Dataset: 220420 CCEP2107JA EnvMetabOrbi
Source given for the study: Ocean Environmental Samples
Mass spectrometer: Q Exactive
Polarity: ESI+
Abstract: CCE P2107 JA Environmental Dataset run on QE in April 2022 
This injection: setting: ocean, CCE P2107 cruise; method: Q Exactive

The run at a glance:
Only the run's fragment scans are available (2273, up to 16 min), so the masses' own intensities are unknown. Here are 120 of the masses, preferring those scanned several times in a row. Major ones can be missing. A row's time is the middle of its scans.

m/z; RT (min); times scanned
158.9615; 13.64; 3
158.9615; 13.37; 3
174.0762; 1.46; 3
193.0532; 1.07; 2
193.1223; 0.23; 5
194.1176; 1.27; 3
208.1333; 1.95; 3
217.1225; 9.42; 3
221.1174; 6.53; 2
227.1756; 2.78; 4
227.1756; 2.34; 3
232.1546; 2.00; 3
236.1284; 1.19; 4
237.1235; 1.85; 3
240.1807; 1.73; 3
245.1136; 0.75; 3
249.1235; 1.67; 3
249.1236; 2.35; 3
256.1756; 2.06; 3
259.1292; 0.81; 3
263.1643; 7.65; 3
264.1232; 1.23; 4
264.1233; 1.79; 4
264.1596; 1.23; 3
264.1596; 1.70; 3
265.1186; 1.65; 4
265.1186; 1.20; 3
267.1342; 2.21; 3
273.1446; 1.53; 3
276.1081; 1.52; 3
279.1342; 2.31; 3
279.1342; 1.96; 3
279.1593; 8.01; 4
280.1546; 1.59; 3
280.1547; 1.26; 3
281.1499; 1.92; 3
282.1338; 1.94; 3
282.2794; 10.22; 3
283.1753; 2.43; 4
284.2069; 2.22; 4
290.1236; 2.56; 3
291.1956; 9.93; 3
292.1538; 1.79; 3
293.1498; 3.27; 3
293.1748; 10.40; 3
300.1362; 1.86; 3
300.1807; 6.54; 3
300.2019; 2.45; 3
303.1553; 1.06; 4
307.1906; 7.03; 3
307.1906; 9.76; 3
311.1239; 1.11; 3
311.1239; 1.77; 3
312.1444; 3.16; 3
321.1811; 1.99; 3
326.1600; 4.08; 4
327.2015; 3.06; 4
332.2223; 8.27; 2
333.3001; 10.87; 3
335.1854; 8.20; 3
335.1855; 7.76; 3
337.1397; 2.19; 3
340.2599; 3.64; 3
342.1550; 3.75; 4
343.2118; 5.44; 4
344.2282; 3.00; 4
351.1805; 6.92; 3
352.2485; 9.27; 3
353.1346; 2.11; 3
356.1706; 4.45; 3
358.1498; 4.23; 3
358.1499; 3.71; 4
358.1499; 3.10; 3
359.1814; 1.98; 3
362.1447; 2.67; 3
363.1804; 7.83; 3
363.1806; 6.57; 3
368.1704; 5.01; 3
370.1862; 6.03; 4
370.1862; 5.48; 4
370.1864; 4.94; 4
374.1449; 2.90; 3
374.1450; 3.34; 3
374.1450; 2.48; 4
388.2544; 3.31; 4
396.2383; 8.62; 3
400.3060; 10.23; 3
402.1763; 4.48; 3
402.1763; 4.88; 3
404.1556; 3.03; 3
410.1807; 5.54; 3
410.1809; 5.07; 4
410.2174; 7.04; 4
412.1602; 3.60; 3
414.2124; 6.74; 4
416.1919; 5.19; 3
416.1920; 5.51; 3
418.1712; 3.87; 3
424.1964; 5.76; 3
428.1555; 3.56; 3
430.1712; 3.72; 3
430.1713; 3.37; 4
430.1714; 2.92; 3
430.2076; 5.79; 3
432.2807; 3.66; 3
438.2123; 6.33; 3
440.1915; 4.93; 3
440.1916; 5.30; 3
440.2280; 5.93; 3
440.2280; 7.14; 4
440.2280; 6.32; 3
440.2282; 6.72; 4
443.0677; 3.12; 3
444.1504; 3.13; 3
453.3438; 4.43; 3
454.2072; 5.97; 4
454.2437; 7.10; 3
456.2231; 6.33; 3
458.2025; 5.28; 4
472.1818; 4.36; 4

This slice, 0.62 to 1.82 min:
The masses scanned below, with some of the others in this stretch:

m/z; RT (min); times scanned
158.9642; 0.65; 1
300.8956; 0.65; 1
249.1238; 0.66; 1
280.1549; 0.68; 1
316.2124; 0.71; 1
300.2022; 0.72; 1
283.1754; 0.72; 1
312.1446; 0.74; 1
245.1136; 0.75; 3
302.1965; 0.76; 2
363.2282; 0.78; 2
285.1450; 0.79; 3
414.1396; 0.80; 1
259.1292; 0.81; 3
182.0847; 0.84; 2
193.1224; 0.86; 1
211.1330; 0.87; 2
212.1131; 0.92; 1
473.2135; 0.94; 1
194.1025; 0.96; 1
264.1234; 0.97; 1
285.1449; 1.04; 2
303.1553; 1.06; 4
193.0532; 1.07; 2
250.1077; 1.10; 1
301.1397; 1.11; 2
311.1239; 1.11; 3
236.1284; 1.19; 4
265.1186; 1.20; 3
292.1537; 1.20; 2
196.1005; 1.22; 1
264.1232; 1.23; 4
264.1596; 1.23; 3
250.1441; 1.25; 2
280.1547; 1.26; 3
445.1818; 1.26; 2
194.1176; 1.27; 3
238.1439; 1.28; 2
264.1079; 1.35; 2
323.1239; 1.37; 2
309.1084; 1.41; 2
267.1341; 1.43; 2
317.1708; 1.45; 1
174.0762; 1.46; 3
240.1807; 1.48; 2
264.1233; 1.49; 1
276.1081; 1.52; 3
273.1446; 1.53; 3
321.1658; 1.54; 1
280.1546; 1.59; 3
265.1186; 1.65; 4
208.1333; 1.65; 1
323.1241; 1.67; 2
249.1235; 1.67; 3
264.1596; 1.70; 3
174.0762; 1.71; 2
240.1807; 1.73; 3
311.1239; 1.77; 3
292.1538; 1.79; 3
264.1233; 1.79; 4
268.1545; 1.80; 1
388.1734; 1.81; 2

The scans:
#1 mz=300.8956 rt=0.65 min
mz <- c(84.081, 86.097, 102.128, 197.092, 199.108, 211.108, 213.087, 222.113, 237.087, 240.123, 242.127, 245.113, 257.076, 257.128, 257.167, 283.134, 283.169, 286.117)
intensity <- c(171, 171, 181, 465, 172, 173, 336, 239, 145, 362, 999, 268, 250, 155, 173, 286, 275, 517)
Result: Fragments with one fitting formula: 86.097 C5H12N+, 84.081 C5H10N+. Formula: undetermined. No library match.

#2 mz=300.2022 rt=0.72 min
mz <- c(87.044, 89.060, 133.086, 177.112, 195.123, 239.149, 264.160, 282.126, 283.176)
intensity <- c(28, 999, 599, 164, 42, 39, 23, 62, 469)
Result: Hexaethylene glycol, OCCOCCOCCOCCOCCOCCO or a close isomer (C12H26O7, [M+NH4]+). Likely class: Organooxygen compounds.
Possible structures for C12H26O7 [M+NH4]+ (probability): Hexaethylene glycol, OCCOCCOCCOCCOCCOCCO, p=0.47; none of these, p=0.53
Assigned peaks: 283.176: C12H27O7+ loss of NH3; 195.123: C8H19O5+ loss of C4H11NO2; 89.060: C4H9O2+

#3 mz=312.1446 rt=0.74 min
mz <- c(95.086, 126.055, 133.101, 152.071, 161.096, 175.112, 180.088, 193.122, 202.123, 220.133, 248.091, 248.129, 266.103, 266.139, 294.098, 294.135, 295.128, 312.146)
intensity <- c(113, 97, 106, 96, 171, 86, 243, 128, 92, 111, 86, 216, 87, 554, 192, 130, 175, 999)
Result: C15H22NO6+; most likely C15H21NO6 as [M+H]+. No structure assigned.
Assigned peaks: 312.146: precursor; 266.139: C14H20NO4+ loss of CH2O2; 266.103: C13H16NO5+ loss of C2H6O; 248.129: C14H18NO3+ loss of CH2O2 + H2O; 248.091: C13H14NO4+; 220.133: C13H18NO2+ loss of C2H4O4; 202.123: C13H16NO+ loss of C2H6O5; 193.122: C12H17O2+ loss of C3H5NO4; 175.112: C12H15O+ loss of C3H7NO5; 161.096: C11H13O+ loss of C4H9NO5; 152.071: C8H10NO2+ loss of C7H12O4; 126.055: C6H8NO2+ loss of C9H14O4; 95.086: C7H11+

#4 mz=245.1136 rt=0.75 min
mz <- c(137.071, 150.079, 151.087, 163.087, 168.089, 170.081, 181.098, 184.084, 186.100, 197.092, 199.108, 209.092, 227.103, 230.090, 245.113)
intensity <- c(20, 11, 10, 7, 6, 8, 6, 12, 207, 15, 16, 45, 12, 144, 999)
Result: The ion is C10H17N2O5+. Likely class: Carboxylic acids and derivatives.
Assigned peaks: 245.113: precursor; 230.090: C9H14N2O5+•; 227.103: C10H15N2O4+ loss of H2O; 209.092: C10H13N2O3+ loss of 2 H2O; 199.108: C9H15N2O3+ loss of CH2O2; 197.092: C9H13N2O3+ loss of CH4O2; 170.081: C8H12NO3+ loss of C2H5NO2; 151.087: C8H11N2O+ loss of C2H6O4; 137.071: C7H9N2O+ loss of C3H8O4

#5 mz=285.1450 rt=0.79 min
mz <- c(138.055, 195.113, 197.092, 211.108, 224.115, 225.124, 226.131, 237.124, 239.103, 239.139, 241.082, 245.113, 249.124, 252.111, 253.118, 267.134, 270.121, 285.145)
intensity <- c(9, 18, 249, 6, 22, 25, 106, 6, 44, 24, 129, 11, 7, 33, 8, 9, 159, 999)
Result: C13H20N2O5, seen as [M+H]+; assigned to Palythene, CC=CNC1=C(OC)C(=NCC(=O)O)CC(O)(CO)C1. Likely class: Carboxylic acids and derivatives.
Possible structures for C13H20N2O5 [M+H]+ (probability): Palythene, CC=CNC1=C(OC)C(=NCC(=O)O)CC(O)(CO)C1, p=0.98; none of these, p=0.02
Assigned peaks: 285.145: precursor; 270.121: C12H18N2O5+•; 252.111: C12H16N2O4+•; 245.113: C10H17N2O5+ loss of C3H4; 241.082: C10H13N2O5+ loss of C3H8; 239.139: C12H19N2O3+ loss of CH2O2; 239.103: C11H15N2O4+ loss of C2H6O; 226.131: C11H18N2O3+•; 225.124: C11H17N2O3+ (piece *N=C1CC(O)(CO)CC(NC=CC)=C1OC); 197.092: C9H13N2O3+ loss of C4H8O2; 195.113: C10H15N2O2+ loss of C3H6O3

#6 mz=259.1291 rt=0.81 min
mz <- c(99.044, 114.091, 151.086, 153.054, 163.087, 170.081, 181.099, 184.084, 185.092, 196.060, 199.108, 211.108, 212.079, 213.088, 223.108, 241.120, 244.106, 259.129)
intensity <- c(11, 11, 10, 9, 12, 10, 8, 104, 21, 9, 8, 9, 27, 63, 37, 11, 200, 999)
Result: C11H19N2O5+; most likely C11H18N2O5 as [M+H]+. No structure assigned.
Possible structures for C11H18N2O5 [M+H]+ (probability): aplysiapalythine C, CN=C1CC(O)(CO)CC(NCC(=O)O)=C1OC, p=0.29; COC1=C(NC=C(O)CO)CC(O)(CO)CC1=N (in silico), p=0.06; none of these, p=0.65
Assigned peaks: 259.129: precursor; 244.106: C10H16N2O5+•; 223.108: C11H15N2O3+ loss of 2 H2O; 213.088: C9H13N2O4+ loss of C2H6O; 212.079: C9H12N2O4+•; 211.108: C10H15N2O3+ loss of CH4O2; 199.108: C9H15N2O3+ loss of C2H4O2; 196.060: C9H10NO4+; 185.092: C8H13N2O3+ loss of C3H6O2; 184.084: C8H12N2O3+•; 170.081: C8H12NO3+ loss of C3H7NO2; 163.087: C9H11N2O+; 153.054: C8H9O3+ loss of C3H10N2O2; 151.086: C8H11N2O+ loss of C3H8O4; 114.091: C6H12NO+ loss of C5H7NO4; 99.044: C5H7O2+ loss of C6H12N2O3

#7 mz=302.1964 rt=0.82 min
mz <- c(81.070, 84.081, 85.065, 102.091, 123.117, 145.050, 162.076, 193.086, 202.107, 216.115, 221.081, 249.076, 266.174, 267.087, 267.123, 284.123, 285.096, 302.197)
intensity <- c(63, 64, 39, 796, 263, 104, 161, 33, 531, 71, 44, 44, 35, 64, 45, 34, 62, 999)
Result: C15H28NO5+; most likely C15H27NO5 as [M+H]+. No structure assigned.
Assigned peaks: 302.197: precursor; 202.107: C9H16NO4+ loss of C6H12O; 162.076: C6H12NO4+ loss of C9H16O; 145.050: C6H9O4+ loss of C9H19NO; 123.117: C9H15+ loss of C6H13NO5; 102.091: C5H12NO+; 85.065: C5H9O+; 84.081: C5H10N+; 81.070: C6H9+

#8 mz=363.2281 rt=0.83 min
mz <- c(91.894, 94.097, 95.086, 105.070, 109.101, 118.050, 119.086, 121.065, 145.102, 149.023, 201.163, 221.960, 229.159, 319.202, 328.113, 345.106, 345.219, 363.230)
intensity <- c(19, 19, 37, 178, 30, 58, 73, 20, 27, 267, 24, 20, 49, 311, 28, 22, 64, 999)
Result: The ion is C20H31N2O4+.
Assigned peaks: 363.230: precursor; 319.202: C18H27N2O3+ loss of C2H4O; 229.159: C16H21O+ loss of C4H10N2O3; 201.163: C15H21+ loss of C5H10N2O4; 149.023: C8H5O3+; 145.102: C11H13+; 121.065: C8H9O+; 119.086: C9H11+; 118.050: C4H8NO3+; 109.101: C8H13+; 105.070: C8H9+; 95.086: C7H11+

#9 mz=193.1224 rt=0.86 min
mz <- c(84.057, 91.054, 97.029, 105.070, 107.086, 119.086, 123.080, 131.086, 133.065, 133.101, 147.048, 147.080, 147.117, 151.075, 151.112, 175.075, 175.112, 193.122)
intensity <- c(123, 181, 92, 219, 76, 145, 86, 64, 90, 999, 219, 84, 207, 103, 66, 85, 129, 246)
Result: The ion is C12H17O2+.
Assigned peaks: 193.122: precursor; 175.112: C12H15O+ loss of H2O; 151.112: C10H15O+ loss of C2H2O; 151.075: C9H11O2+ loss of C3H6; 147.117: C11H15+ loss of CH2O2; 147.080: C10H11O+ loss of C2H6O; 133.065: C9H9O+ loss of C3H8O; 131.086: C10H11+ loss of C2H6O2; 123.080: C8H11O+ loss of C4H6O; 119.086: C9H11+ loss of C3H6O2; 107.086: C8H11+ loss of C4H6O2; 105.070: C8H9+ loss of C4H8O2; 97.029: C5H5O2+ loss of C7H12; 91.054: C7H7+ loss of C5H10O2

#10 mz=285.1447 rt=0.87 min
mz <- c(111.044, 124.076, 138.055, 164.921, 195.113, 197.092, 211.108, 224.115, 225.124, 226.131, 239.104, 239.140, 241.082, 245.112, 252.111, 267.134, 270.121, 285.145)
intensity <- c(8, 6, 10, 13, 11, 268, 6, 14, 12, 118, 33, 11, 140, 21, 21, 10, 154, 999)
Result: C13H20N2O5, seen as [M+H]+; assigned to Palythene, CC=CNC1=C(OC)C(=NCC(=O)O)CC(O)(CO)C1.
Possible structures for C13H20N2O5 [M+H]+ (probability): Palythene, CC=CNC1=C(OC)C(=NCC(=O)O)CC(O)(CO)C1, p=0.98; none of these, p=0.02
Assigned peaks: 285.145: precursor; 270.121: C12H18N2O5+•; 241.082: C10H13N2O5+ loss of C3H8; 239.140: C12H19N2O3+ loss of CH2O2; 239.104: C11H15N2O4+ loss of C2H6O; 226.131: C11H18N2O3+•; 225.124: C11H17N2O3+ (piece *N=C1CC(O)(CO)CC(NC=CC)=C1OC); 197.092: C9H13N2O3+ loss of C4H8O2; 195.113: C10H15N2O2+ loss of C3H6O3

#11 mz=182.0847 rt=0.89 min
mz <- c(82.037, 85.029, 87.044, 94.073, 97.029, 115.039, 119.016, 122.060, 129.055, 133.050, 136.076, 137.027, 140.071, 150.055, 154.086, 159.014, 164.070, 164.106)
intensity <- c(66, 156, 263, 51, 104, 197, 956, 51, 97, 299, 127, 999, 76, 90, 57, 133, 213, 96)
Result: Neutral losses: C2H7N to 137.027. Candidate ion formulas, none certain: C6H16NO3S+, score 0.71. Top candidate: [M+H]+ of C6H15NO3S. Assuming C6H16NO3S+: fragments: 137.027 C4H9O3S+, 119.016 C4H7O2S+, 97.029 C5H5O2+, 87.044 C4H7O2+, 85.029 C4H5O2+. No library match.

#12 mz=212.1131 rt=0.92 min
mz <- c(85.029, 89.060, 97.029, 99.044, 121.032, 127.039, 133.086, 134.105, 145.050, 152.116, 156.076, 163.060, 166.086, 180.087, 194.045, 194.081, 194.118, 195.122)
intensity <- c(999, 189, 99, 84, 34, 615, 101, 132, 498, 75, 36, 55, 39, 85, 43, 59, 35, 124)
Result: C7H18NO6+; most likely C7H14O6 as [M+NH4]+. No structure assigned.
Assigned peaks: 180.087: C6H14NO5+ loss of CH4O; 163.060: C6H11O5+; 145.050: C6H9O4+; 127.039: C6H7O3+; 99.044: C5H7O2+; 97.029: C5H5O2+; 89.060: C4H9O2+ loss of C3H9NO4; 85.029: C4H5O2+

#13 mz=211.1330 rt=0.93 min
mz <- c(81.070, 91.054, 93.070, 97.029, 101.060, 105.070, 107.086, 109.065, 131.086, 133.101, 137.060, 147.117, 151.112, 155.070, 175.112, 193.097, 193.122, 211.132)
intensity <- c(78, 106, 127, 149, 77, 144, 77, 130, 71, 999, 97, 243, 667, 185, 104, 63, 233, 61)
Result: Neutral formula C12H18O3 ([M+H]+); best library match Jasmonic acid, SMILES C1CC(=O)C(CC=CCC)C1CC(=O)O. Compound class: Lipids and lipid-like molecules > Fatty Acyls.
Assigned peaks: 211.132: precursor; 193.122: C12H17O2+ loss of H2O; 175.112: C12H15O+ loss of 2 H2O; 155.070: C8H11O3+ (piece *CC1C(=O)CCC1CC(=O)O); 151.112: C10H15O+ (piece *C1CCC(=O)C1CC=CCC); 147.117: C11H15+ loss of CH2O2 + H2O; 137.060: C8H9O2+ loss of C4H10O; 131.086: C10H11+; 109.065: C7H9O+ loss of C5H10O2; 107.086: C8H11+ loss of C4H8O3; 105.070: C8H9+ loss of C4H10O3; 93.070: C7H9+ loss of C5H10O3; 91.054: C7H7+ loss of C5H12O3; 81.070: C6H9+ loss of C6H10O3

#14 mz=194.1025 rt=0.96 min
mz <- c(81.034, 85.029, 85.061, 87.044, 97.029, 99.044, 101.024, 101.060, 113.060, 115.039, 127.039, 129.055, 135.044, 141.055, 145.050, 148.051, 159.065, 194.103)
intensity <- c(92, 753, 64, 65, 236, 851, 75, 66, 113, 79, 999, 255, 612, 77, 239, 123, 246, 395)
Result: C7H16NO5+; most likely C7H12O5 as [M+NH4]+. No structure assigned.
Assigned peaks: 194.103: precursor; 159.065: C7H11O4+ loss of H2O + NH3; 145.050: C6H9O4+; 141.055: C7H9O3+ loss of 2 H2O + NH3; 129.055: C6H9O3+; 127.039: C6H7O3+; 115.039: C5H7O3+; 113.060: C6H9O2+; 101.060: C5H9O2+ loss of C2H7NO3; 101.024: C4H5O3+; 99.044: C5H7O2+; 97.029: C5H5O2+; 87.044: C4H7O2+ loss of C3H9NO3; 85.029: C4H5O2+; 81.034: C5H5O+

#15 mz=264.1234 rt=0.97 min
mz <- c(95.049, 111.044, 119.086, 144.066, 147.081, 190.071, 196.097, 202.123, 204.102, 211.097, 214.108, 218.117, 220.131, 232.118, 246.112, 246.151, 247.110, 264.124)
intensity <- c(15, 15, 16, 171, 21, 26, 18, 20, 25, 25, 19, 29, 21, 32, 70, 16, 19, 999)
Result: The ion is C14H18NO4+.
Assigned peaks: 264.124: precursor; 218.117: C13H16NO2+ loss of CH2O2; 214.108: C10H16NO4+ loss of C4H2; 211.097: C11H15O4+ loss of C3H3N; 204.102: C12H14NO2+ loss of C2H4O2; 202.123: C13H16NO+ loss of CH2O3; 196.097: C10H14NO3+ loss of C4H4O; 147.081: C10H11O+ loss of C4H7NO3; 144.066: C6H10NO3+ loss of C8H8O; 119.086: C9H11+ loss of C5H7NO4; 111.044: C6H7O2+ loss of C8H11NO2; 95.049: C6H7O+ loss of C8H11NO3

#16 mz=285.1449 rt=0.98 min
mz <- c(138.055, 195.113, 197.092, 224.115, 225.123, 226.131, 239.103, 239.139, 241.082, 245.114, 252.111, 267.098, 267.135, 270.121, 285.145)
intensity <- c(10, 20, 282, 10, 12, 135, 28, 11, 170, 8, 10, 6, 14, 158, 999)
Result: Palythene, C13H20N2O5, [M+H]+, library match (level 2). SMILES CC=CNC1=C(OC)C(=NCC(=O)O)CC(O)(CO)C1 Alternative with the same formula: CCC=NC1=C(OC)C(=NCC(=O)O)CC(O)(CO)C1.
Assigned peaks: 285.145: precursor; 270.121: C12H18N2O5+•; 267.135: C13H19N2O4+ loss of H2O; 241.082: C10H13N2O5+ loss of C3H8; 239.103: C11H15N2O4+ loss of C2H6O; 226.131: C11H18N2O3+•; 197.092: C9H13N2O3+ loss of C4H8O2; 195.113: C10H15N2O2+ loss of C3H6O3; 138.055: C7H8NO2+ loss of C6H13NO3

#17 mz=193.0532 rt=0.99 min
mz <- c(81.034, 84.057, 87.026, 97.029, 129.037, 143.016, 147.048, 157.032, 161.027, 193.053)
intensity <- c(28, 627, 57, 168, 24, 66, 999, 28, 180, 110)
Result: C7H13O4S+; most likely C7H12O4S as [M+H]+. No structure assigned.
Assigned peaks: 193.053: precursor; 161.027: C6H9O3S+ loss of CH4O; 147.048: C6H11O2S+ loss of CH2O2; 143.016: C6H7O2S+; 97.029: C5H5O2+; 87.026: C4H7S+ loss of C3H6O4

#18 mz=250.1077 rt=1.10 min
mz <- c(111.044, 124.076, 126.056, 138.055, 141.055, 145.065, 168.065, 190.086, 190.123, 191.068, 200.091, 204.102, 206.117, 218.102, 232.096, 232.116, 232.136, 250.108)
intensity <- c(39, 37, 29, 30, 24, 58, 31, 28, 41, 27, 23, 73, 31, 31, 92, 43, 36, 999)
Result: The ion is C13H16NO4+.
Assigned peaks: 250.108: precursor; 232.096: C13H14NO3+ loss of H2O; 206.117: C12H16NO2+ loss of CO2; 204.102: C12H14NO2+ loss of CH2O2; 200.091: C9H14NO4+ loss of C4H2; 190.086: C11H12NO2+ loss of C2H4O2; 168.065: C8H10NO3+ loss of C5H6O; 145.065: C10H9O+ loss of C3H7NO3; 141.055: C7H9O3+ loss of C6H7NO; 138.055: C7H8NO2+ loss of C6H8O2; 126.056: C6H8NO2+ loss of C7H8O2; 124.076: C7H10NO+ loss of C6H6O3; 111.044: C6H7O2+ loss of C7H9NO2

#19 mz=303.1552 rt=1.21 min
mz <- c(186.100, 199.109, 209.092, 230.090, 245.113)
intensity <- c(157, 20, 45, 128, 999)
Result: C13H23N2O6+; most likely C13H22N2O6 as [M+H]+. No structure assigned.
Possible structures for C13H22N2O6 [M+H]+ (probability): Palythinol, COC1=C(NCC(=O)O)CC(O)(CO)CC1=NC(C)CO, p=0.45; COC1=C(NCC(C)O)CC(O)(CO)CC1=NCC(=O)O, p=0.10; none of these, p=0.45
Assigned peaks: 245.113: C10H17N2O5+ loss of C3H6O; 230.090: C9H14N2O5+•; 209.092: C10H13N2O3+

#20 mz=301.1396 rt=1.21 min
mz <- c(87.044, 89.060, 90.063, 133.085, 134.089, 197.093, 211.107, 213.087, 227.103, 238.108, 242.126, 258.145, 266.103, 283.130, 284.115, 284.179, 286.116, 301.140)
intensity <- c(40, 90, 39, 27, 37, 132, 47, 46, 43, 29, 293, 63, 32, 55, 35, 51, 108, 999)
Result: C13H21N2O6+; most likely C13H20N2O6 as [M+H]+. No structure assigned.
Possible structures for C13H20N2O6 [M+H]+ (probability): COC1=C(NC=CCO)CC(O)(CO)CC1=NCC(=O)O (in silico), p=0.07; COC1=C(NC=CO)CC(O)(CO)CC1=NC(C)C(=O)O (in silico), p=0.03; COC1=C(NC=CO)CC(O)(CO)CC1=NC=C(O)CO (in silico), p=0.03; none of these, p=0.87
Assigned peaks: 301.140: precursor; 286.116: C12H18N2O6+•; 283.130: C13H19N2O5+ loss of H2O; 266.103: C13H16NO5+ loss of H2O + NH3; 242.126: C11H18N2O4+•; 238.108: C12H16NO4+ loss of CH5NO2; 227.103: C10H15N2O4+ loss of C3H6O2; 213.087: C9H13N2O4+ loss of C4H8O2; 211.107: C10H15N2O3+ loss of C3H6O3; 197.093: C9H13N2O3+ loss of C4H8O3; 89.060: C4H9O2+; 87.044: C4H7O2+

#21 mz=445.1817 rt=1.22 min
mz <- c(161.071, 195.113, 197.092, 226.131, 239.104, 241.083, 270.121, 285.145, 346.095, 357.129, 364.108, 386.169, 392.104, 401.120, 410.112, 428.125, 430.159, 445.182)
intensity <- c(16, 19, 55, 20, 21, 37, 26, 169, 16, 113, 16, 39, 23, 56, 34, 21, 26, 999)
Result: Fragments with one fitting formula: 161.071 C9H9N2O+. Candidate ion formulas, none certain: C19H29N2O10+, score 0.44. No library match.

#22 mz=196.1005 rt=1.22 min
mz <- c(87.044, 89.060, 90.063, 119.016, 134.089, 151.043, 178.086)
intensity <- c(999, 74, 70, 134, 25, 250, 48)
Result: Neutral losses: C2H7N to 151.043. Candidate ion formulas, none certain: C7H18NO3S+, score 0.84. Top candidate: [M+H]+ of C7H17NO3S. Assuming C7H18NO3S+: fragment formulas: 151.043 C5H11O3S+, 119.016 C4H7O2S+, 89.060 C4H9O2+, 87.044 C4H7O2+. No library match.

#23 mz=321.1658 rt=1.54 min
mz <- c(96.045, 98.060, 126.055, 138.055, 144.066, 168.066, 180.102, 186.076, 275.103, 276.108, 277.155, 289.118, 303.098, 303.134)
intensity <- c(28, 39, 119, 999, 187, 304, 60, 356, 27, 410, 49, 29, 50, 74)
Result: The ion is C13H25N2O7+.
Assigned peaks: 276.108: C11H18NO7+ loss of C2H7N; 186.076: C8H12NO4+ loss of C5H13NO3; 180.102: C10H14NO2+; 168.066: C8H10NO3+; 144.066: C6H10NO3+ loss of C7H15NO4; 138.055: C7H8NO2+; 126.055: C6H8NO2+ loss of C7H17NO5

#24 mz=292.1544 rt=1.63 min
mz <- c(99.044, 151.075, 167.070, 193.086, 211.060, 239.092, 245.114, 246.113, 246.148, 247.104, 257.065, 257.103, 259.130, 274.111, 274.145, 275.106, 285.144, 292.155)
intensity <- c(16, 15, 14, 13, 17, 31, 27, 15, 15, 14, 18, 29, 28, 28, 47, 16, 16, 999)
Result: The ion is C16H22NO4+.
Assigned peaks: 292.155: precursor; 274.145: C16H20NO3+ loss of H2O; 246.148: C15H20NO2+ loss of CH2O2; 246.113: C14H16NO3+ loss of C2H6O; 193.086: C11H13O3+ loss of C5H9NO; 167.070: C9H11O3+ loss of C7H11NO; 151.075: C9H11O2+ loss of C7H11NO2; 99.044: C5H7O2+ loss of C11H15NO2

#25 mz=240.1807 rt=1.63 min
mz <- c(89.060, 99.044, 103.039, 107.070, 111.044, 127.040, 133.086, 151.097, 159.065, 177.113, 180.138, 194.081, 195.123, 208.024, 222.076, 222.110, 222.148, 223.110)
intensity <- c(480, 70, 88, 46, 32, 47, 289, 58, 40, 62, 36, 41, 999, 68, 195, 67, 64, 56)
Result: C10H26NO5+; most likely C10H22O5 as [M+NH4]+. No structure assigned. Likely class: Organooxygen compounds.
Possible structures for C10H22O5 [M+NH4]+ (probability): 3,6,9,12-Tetraoxatetradecan-1-ol, CCOCCOCCOCCOCCO, p=0.43; none of these, p=0.57
Assigned peaks: 195.123: C8H19O5+ loss of C2H7N; 177.113: C8H17O4+; 151.097: C6H15O4+ loss of C4H11NO; 107.070: C4H11O3+ loss of C6H15NO2; 103.039: C4H7O3+; 99.044: C5H7O2+; 89.060: C4H9O2+

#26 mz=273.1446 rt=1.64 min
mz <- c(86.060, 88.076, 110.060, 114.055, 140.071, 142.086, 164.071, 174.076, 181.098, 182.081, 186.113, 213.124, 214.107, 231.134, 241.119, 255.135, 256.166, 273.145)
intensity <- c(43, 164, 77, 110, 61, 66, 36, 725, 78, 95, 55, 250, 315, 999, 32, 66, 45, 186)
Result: The ion is C12H21N2O5+.
Assigned peaks: 273.145: precursor; 255.135: C12H19N2O4+ loss of H2O; 231.134: C10H19N2O4+ loss of C2H2O; 214.107: C10H16NO4+ loss of C2H5NO; 213.124: C10H17N2O3+ loss of C2H4O2; 186.113: C9H16NO3+ loss of C3H5NO2; 182.081: C9H12NO3+ loss of C3H9NO2; 181.098: C9H13N2O2+ loss of C3H8O3; 174.076: C7H12NO4+ loss of C5H9NO; 142.086: C7H12NO2+ loss of C5H9NO3; 140.071: C7H10NO2+ loss of C5H11NO3; 114.055: C5H8NO2+ loss of C7H13NO3; 110.060: C6H8NO+ loss of C6H13NO4; 88.076: C4H10NO+ loss of C8H11NO4; 86.060: C4H8NO+ loss of C8H13NO4

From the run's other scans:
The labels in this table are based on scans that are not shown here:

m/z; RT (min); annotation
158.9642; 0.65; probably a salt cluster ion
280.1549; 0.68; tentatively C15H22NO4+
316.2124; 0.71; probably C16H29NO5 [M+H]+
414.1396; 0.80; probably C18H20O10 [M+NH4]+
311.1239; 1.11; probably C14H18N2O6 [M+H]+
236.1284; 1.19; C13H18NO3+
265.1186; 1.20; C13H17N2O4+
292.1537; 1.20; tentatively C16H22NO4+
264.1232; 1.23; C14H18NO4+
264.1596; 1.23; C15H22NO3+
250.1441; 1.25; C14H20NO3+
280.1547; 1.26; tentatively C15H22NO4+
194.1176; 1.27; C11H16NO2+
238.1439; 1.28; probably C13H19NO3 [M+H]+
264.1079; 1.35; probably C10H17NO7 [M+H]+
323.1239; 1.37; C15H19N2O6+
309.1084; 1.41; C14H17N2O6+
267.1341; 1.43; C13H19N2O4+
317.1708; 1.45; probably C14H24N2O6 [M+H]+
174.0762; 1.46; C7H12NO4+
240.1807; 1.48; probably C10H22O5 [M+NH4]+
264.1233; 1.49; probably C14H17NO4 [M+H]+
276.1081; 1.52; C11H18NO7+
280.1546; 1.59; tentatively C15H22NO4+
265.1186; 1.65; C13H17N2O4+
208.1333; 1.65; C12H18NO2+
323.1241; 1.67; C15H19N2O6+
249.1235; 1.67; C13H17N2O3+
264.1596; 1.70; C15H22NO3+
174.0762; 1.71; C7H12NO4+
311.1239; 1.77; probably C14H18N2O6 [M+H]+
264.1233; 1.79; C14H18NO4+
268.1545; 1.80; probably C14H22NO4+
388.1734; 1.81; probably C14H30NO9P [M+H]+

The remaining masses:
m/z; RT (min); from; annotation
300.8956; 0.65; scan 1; unknown
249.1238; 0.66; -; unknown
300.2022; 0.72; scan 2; Hexaethylene glycol or an isomer, C12H26O7 [M+NH4]+, usually a lab contaminant
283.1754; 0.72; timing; probably [M+H]+ of the molecule that gives 300.2022 (Hexaethylene glycol or an isomer), usually a lab contaminant
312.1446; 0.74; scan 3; probably C15H21NO6 [M+H]+
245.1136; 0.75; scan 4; C10H17N2O5+
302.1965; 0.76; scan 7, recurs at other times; probably C15H27NO5 [M+H]+ (perhaps background, or a peak's tail)
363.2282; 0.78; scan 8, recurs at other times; C20H31N2O4+ (perhaps background, or a peak's tail)
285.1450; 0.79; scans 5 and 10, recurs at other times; Palythene, C13H20N2O5 [M+H]+ (perhaps background, or a peak's tail)
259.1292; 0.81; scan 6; probably C11H18N2O5 [M+H]+
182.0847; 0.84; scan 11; unknown
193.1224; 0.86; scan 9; C12H17O2+
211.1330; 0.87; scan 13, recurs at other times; putatively Jasmonic acid, C12H18O3 [M+H]+ (perhaps background, or a peak's tail)
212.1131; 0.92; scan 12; probably C7H14O6 [M+NH4]+
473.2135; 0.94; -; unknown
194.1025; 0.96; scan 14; probably C7H12O5 [M+NH4]+
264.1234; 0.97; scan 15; C14H18NO4+
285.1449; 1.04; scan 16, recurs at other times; putatively Palythene or an isomer, C13H20N2O5 [M+H]+ (perhaps background, or a peak's tail)
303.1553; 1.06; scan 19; probably C13H22N2O6 [M+H]+
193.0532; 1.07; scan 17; probably C7H12O4S [M+H]+
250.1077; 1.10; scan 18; C13H16NO4+
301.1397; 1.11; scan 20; probably C13H20N2O6 [M+H]+
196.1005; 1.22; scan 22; unknown
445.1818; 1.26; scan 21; unknown
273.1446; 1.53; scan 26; C12H21N2O5+
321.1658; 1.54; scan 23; C13H25N2O7+
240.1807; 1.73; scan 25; probably C10H22O5 [M+NH4]+
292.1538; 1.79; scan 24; C16H22NO4+

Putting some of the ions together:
- At 0.72 min, 2 masses probably come from one molecule, Hexaethylene glycol or an isomer (C12H26O7), usually a lab contaminant: 300.2022 [M+NH4]+ and 283.1754 [M+H]+.